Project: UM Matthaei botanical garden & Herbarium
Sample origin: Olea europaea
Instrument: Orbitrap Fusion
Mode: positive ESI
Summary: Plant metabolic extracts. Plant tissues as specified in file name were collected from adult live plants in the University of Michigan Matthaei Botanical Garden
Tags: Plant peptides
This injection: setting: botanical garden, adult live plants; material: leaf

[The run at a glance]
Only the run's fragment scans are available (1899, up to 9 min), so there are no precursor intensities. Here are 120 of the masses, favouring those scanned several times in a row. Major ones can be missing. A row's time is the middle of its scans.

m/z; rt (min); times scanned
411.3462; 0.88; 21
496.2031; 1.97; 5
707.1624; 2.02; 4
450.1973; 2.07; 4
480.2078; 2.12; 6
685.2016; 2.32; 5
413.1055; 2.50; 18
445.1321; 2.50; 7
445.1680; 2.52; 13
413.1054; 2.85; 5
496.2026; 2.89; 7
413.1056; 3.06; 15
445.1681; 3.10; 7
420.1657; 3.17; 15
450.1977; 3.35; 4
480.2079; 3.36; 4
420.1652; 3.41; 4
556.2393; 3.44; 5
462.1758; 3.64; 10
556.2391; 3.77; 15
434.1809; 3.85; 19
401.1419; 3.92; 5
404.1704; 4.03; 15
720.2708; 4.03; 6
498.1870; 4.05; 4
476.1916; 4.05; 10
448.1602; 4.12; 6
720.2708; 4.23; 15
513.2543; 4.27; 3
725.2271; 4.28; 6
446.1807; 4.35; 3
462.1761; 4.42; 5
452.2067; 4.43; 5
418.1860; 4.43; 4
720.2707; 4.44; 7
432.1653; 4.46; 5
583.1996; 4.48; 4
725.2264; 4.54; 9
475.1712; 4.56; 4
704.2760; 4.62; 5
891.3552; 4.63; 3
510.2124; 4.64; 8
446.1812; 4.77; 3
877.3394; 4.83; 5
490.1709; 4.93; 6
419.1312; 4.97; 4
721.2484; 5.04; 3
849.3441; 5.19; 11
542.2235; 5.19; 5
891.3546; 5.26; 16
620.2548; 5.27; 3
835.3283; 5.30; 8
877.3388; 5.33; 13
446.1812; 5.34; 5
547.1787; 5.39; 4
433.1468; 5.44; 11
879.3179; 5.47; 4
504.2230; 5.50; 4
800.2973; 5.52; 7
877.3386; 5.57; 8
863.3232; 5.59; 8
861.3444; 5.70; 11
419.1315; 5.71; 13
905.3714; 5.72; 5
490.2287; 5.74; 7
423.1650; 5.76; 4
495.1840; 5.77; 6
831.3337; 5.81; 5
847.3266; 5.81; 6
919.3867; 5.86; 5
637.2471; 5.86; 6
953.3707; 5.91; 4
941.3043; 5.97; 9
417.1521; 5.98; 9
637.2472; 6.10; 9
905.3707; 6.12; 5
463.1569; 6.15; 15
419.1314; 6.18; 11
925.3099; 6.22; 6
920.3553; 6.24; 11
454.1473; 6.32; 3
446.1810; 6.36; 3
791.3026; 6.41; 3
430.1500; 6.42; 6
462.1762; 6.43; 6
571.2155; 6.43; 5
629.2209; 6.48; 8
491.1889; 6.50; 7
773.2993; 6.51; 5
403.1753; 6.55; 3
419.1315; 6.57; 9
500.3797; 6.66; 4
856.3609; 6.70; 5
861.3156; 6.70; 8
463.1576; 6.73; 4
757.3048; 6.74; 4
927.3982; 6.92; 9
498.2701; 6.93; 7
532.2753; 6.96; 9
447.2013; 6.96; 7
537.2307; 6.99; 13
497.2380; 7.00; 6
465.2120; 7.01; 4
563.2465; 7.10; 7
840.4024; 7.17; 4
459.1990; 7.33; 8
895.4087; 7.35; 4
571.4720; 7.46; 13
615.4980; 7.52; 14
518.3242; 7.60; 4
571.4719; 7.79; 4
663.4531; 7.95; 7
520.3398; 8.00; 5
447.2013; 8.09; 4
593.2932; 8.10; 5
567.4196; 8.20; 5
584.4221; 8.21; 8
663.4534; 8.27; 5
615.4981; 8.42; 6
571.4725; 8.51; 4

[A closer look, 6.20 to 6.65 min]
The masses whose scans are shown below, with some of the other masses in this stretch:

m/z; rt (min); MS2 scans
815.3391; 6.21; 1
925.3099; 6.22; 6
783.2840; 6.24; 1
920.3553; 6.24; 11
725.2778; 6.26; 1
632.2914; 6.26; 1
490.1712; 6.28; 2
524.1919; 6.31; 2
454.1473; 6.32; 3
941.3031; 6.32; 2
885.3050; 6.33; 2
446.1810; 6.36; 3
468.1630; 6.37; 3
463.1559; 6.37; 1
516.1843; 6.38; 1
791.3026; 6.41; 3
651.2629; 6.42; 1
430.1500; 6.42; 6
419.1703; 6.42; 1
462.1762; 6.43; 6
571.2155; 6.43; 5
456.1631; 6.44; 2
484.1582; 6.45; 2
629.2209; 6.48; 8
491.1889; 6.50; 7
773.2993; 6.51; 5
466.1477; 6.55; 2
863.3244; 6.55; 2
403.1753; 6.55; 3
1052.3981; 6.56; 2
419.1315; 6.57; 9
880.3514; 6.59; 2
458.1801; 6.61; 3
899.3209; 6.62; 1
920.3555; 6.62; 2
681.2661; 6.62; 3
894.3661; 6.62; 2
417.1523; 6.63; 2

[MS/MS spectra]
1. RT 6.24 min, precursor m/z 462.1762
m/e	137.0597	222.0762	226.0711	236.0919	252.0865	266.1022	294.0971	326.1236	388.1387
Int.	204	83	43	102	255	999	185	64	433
C23H28NO9+; most likely C23H27NO9 as [M+H]+. No structure assigned. (p = 0.97).
Peak formulas, by exact mass: 388.1387 C20H22NO7+ (loss of C3H6O2); 326.1236 C15H20NO7+; 294.0971 C14H16NO6+; 266.1022 C13H16NO5+; 252.0865 C12H14NO5+; 236.0919 C12H14NO4+; 226.0711 C10H12NO5+; 222.0762 C11H12NO4+

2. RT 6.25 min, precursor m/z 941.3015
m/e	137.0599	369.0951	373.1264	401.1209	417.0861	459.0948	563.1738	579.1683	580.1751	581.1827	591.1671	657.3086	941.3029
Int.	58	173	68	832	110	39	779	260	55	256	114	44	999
Ion formula probably C44H54NaO21+. (p = 0.66).
Peak formulas, by exact mass: 941.3029 precursor; 591.1671 C26H32NaO14+; 581.1827 C25H34NaO14+; 579.1683 C25H32NaO14+; 563.1738 C25H32NaO13+; 459.0948 C13H24NaO16+; 417.0861 C11H22NaO15+; 401.1209 C19H22NaO8+; 373.1264 C18H22NaO7+; 369.0951 C18H18NaO7+

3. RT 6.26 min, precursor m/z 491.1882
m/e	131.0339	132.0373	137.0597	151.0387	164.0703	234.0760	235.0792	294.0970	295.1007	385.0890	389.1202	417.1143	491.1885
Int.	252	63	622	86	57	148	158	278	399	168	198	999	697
C23H32NaO10+; most likely C23H32O10 as [M+Na]+. No structure assigned. This scan alone may not settle the call. (p = 0.76).
Peak formulas, by exact mass: 491.1885 precursor; 389.1202 C18H22NaO8+; 295.1007 C9H20NaO9+; 235.0792 C7H16NaO7+; 151.0387 C8H7O3+; 131.0339 C5H7O4+

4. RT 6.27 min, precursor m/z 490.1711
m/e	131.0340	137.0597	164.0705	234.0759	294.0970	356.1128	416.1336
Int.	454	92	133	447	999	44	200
Ion formula probably C24H28NO10+. (p = 0.50).
Peak formulas, by exact mass: 416.1336 C21H22NO8+ (loss of C3H6O2); 356.1128 C19H18NO6+; 294.0970 C14H16NO6+; 234.0759 C12H12NO4+; 164.0705 C9H10NO2+; 131.0340 C5H7O4+

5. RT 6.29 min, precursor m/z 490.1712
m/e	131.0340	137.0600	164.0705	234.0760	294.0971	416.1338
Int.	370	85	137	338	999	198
Ion formula probably C24H28NO10+. (p = 0.50).
Peak formulas, by exact mass: 416.1338 C21H22NO8+ (loss of C3H6O2); 294.0971 C14H16NO6+; 234.0760 C12H12NO4+; 164.0705 C9H10NO2+; 131.0340 C5H7O4+

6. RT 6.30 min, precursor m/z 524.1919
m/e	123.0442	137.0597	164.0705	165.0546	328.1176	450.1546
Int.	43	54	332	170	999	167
C28H30NO9+; most likely C28H29NO9 as [M+H]+. No structure assigned. (p = 0.71).
Peak formulas, by exact mass: 450.1546 C25H24NO7+ (loss of C3H6O2); 328.1176 C18H18NO5+; 165.0546 C9H9O3+; 164.0705 C9H10NO2+; 123.0442 C7H7O2+

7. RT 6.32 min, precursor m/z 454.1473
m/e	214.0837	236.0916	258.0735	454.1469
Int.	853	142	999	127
Ranked ion formulas (unconfirmed): C22H25NNaO8+, score 0.61. The first would be C22H25NO8 as [M+Na]+. If C22H25NNaO8+: assigned ions: 258.0735 C12H13NNaO4+, 236.0916 C12H14NO4+, 214.0837 C11H13NNaO2+.

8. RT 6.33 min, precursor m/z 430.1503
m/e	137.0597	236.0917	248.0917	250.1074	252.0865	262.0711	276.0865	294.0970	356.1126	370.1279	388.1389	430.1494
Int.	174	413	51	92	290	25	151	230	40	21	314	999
The ion is C22H24NO8+. (p = 0.97).
Peak formulas, by exact mass: 430.1494 precursor; 388.1389 C20H22NO7+ (loss of C2H2O); 370.1279 C20H20NO6+ (loss of C2H4O2); 356.1126 C19H18NO6+ (loss of C3H6O2); 294.0970 C14H16NO6+; 276.0865 C14H14NO5+; 262.0711 C13H12NO5+; 252.0865 C12H14NO5+; 250.1074 C13H16NO4+; 248.0917 C13H14NO4+; 236.0917 C12H14NO4+

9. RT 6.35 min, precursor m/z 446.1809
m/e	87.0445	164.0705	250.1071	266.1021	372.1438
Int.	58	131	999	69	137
Ion formula probably C23H28NO8+. (p = 0.80).
Peak formulas, by exact mass: 372.1438 C20H22NO6+ (loss of C3H6O2); 266.1021 C13H16NO5+; 250.1071 C13H16NO4+; 164.0705 C9H10NO2+; 87.0445 C4H7O2+

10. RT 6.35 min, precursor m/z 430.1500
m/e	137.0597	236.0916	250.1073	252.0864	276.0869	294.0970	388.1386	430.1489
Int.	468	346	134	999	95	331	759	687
The ion is C22H24NO8+. (p = 0.97).
Peak formulas, by exact mass: 430.1489 precursor; 388.1386 C20H22NO7+ (loss of C2H2O); 294.0970 C14H16NO6+; 276.0869 C14H14NO5+; 252.0864 C12H14NO5+; 250.1073 C13H16NO4+; 236.0916 C12H14NO4+

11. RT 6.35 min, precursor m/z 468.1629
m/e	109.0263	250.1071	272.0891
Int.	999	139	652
Ion formula probably C23H27NNaO8+. Another ion of the same compound would help confirm this. (p = 0.78).
Peak formulas, by exact mass: 272.0891 C13H15NNaO4+; 250.1071 C13H16NO4+; 109.0263 C4H6NaO2+

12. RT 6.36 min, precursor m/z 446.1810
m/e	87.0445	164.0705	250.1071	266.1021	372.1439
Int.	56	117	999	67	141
Ion formula probably C23H28NO8+. (p = 0.80).
Peak formulas, by exact mass: 372.1439 C20H22NO6+ (loss of C3H6O2); 266.1021 C13H16NO5+; 250.1071 C13H16NO4+; 164.0705 C9H10NO2+; 87.0445 C4H7O2+

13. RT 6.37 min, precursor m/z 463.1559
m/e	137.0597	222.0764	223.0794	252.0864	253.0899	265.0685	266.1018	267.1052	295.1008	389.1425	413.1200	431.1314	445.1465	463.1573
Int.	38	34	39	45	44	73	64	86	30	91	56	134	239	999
C21H28NaO10+; most likely C21H28O10 as [M+Na]+. No structure assigned. (p = 0.97).
Peak formulas, by exact mass: 463.1573 precursor; 445.1465 C21H26NaO9+ (loss of H2O); 431.1314 C20H24NaO9+ (loss of CH4O); 295.1008 C9H20NaO9+; 265.0685 C11H14NaO6+

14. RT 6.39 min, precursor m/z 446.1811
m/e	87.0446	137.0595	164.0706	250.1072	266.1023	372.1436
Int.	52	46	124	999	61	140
Ion formula probably C23H28NO8+. (p = 0.80).
Peak formulas, by exact mass: 372.1436 C20H22NO6+ (loss of C3H6O2); 266.1023 C13H16NO5+; 250.1072 C13H16NO4+; 164.0706 C9H10NO2+; 87.0446 C4H7O2+

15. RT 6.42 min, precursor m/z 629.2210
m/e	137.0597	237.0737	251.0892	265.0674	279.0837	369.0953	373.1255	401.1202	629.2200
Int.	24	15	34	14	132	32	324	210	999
C30H38NaO13+; most likely C30H38O13 as [M+Na]+. No structure assigned. (p = 0.94).
Peak formulas, by exact mass: 629.2200 precursor; 401.1202 C19H22NaO8+; 373.1255 C18H22NaO7+; 369.0953 C18H18NaO7+; 279.0837 C12H16NaO6+; 265.0674 C11H14NaO6+; 251.0892 C11H16NaO5+; 237.0737 C10H14NaO5+

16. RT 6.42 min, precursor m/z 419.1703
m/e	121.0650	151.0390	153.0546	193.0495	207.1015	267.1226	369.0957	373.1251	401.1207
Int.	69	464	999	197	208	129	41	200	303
Ion formula probably C22H27O8+. (p = 0.69).
Peak formulas, by exact mass: 267.1226 C14H19O5+; 207.1015 C12H15O3+; 193.0495 C10H9O4+; 153.0546 C8H9O3+; 151.0390 C8H7O3+; 121.0650 C8H9O+

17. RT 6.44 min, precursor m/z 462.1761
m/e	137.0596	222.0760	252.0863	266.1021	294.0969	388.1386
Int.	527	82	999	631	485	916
The ion is C23H28NO9+. (p = 0.98).
Peak formulas, by exact mass: 388.1386 C20H22NO7+ (loss of C3H6O2); 294.0969 C14H16NO6+; 266.1021 C13H16NO5+; 252.0863 C12H14NO5+; 222.0760 C11H12NO4+

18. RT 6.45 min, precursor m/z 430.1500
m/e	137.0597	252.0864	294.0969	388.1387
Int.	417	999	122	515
The ion is C22H24NO8+. (p = 0.97).
Peak formulas, by exact mass: 388.1387 C20H22NO7+ (loss of C2H2O); 294.0969 C14H16NO6+; 252.0864 C12H14NO5+

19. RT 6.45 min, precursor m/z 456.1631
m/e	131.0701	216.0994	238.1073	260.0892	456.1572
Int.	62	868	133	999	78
Ranked ion formulas (unconfirmed): C22H27NNaO8+, score 0.55; C17H31NO11P+, score 0.35. The first would be C22H27NO8 as [M+Na]+. If C22H27NNaO8+: assigned product ions: 260.0892 C12H15NNaO4+, 238.1073 C12H16NO4+, 216.0994 C11H15NNaO2+, 131.0701 C6H11O3+.

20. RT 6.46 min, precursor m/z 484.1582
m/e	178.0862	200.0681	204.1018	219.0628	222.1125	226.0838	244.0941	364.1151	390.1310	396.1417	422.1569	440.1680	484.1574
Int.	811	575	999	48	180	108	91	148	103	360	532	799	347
This mass peaks at the same time as that of scan 1, and the two masses fit one molecule, C23H27NO9, as [M+H]+ there and [M+Na]+ here. The ion is then C23H27NNaO9+.
Peak formulas, by exact mass: 484.1574 precursor; 440.1680 C22H27NNaO7+ (loss of CO2); 422.1569 C22H25NNaO6+ (loss of CH2O3); 396.1417 C20H23NNaO6+ (loss of C3H4O3); 390.1310 C21H21NNaO5+ (loss of C2H6O4); 364.1151 C19H19NNaO5+; 244.0941 C12H15NNaO3+; 226.0838 C12H13NNaO2+; 222.1125 C12H16NO3+; 219.0628 C10H12NaO4+; 204.1018 C12H14NO2+; 200.0681 C10H11NNaO2+; 178.0862 C10H12NO2+

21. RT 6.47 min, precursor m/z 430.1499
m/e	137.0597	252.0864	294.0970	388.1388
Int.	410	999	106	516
C22H24NO8+; most likely C22H23NO8 as [M+H]+. No structure assigned. (p = 0.70).
Peak formulas, by exact mass: 388.1388 C20H22NO7+ (loss of C2H2O); 294.0970 C14H16NO6+; 252.0864 C12H14NO5+

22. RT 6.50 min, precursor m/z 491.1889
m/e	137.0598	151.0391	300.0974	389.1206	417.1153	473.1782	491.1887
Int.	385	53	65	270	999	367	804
Ion formula probably C23H32NaO10+. Possibly formed in the source. (p = 0.63).
Peak formulas, by exact mass: 491.1887 precursor; 473.1782 C23H30NaO9+ (loss of H2O); 417.1153 C19H22NaO9+ (loss of C4H10O); 389.1206 C18H22NaO8+; 151.0391 C8H7O3+

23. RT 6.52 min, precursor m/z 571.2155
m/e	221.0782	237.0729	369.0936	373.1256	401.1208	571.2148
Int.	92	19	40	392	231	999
Ranked ion formulas (unconfirmed): C28H36NaO11+, score 0.39.

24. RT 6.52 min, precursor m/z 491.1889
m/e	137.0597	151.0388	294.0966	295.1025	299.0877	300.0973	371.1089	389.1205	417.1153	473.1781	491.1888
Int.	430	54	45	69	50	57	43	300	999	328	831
Ion formula probably C23H32NaO10+. Possibly formed in the source. (p = 0.61).
Peak formulas, by exact mass: 491.1888 precursor; 473.1781 C23H30NaO9+ (loss of H2O); 417.1153 C19H22NaO9+ (loss of C4H10O); 389.1205 C18H22NaO8+; 295.1025 C11H19O9+; 151.0388 C8H7O3+

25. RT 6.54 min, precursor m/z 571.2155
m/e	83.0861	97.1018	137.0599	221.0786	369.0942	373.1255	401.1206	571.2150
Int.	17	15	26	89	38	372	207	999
Ranked ion formulas (unconfirmed): C28H36NaO11+, score 0.38.

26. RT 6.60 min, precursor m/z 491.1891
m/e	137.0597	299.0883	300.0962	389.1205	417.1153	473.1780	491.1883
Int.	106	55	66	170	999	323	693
Ion formula probably C23H32NaO10+. Possibly formed in the source. (p = 0.80).
Peak formulas, by exact mass: 491.1883 precursor; 473.1780 C23H30NaO9+ (loss of H2O); 417.1153 C19H22NaO9+ (loss of C4H10O); 389.1205 C18H22NaO8+; 299.0883 C15H16NaO5+

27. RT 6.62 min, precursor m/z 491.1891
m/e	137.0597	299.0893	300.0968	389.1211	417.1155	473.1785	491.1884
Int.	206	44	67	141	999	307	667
Ion formula probably C23H32NaO10+. Possibly formed in the source. (p = 0.78).
Peak formulas, by exact mass: 491.1884 precursor; 473.1785 C23H30NaO9+ (loss of H2O); 417.1155 C19H22NaO9+ (loss of C4H10O); 389.1211 C18H22NaO8+; 299.0893 C15H16NaO5+

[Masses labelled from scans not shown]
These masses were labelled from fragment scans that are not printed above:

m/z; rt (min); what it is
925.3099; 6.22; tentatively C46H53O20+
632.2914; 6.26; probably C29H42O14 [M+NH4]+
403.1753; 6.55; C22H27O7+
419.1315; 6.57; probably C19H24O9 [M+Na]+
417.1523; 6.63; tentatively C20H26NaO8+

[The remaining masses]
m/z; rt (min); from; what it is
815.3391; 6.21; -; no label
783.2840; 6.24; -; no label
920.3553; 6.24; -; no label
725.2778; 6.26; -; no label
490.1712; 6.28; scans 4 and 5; tentatively C24H28NO10+
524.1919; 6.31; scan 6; probably C28H29NO9 [M+H]+
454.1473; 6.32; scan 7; no label
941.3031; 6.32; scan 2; tentatively C44H54NaO21+
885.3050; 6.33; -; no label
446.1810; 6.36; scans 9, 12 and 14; tentatively C23H28NO8+
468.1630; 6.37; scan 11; tentatively C23H27NNaO8+
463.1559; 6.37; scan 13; probably C21H28O10 [M+Na]+
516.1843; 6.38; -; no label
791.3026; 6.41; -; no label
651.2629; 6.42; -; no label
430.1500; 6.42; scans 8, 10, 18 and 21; probably C22H23NO8 [M+H]+
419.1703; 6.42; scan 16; tentatively C22H27O8+
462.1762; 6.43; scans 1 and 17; probably C23H27NO9 [M+H]+
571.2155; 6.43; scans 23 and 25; no label
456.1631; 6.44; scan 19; no label
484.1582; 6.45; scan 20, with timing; probably [M+Na]+ of the molecule that gives 462.1762 (C23H27NO9)
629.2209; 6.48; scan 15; probably C30H38O13 [M+Na]+
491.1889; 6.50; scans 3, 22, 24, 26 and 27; probably C23H32O10 [M+Na]+
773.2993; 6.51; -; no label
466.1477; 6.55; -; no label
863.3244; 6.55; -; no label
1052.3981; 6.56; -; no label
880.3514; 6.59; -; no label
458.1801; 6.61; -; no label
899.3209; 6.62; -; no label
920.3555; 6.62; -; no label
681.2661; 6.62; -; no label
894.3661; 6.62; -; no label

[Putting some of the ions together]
- At 6.43 min, 2 masses probably come from one molecule, C23H27NO9: 462.1762 [M+H]+ and 484.1582 [M+Na]+.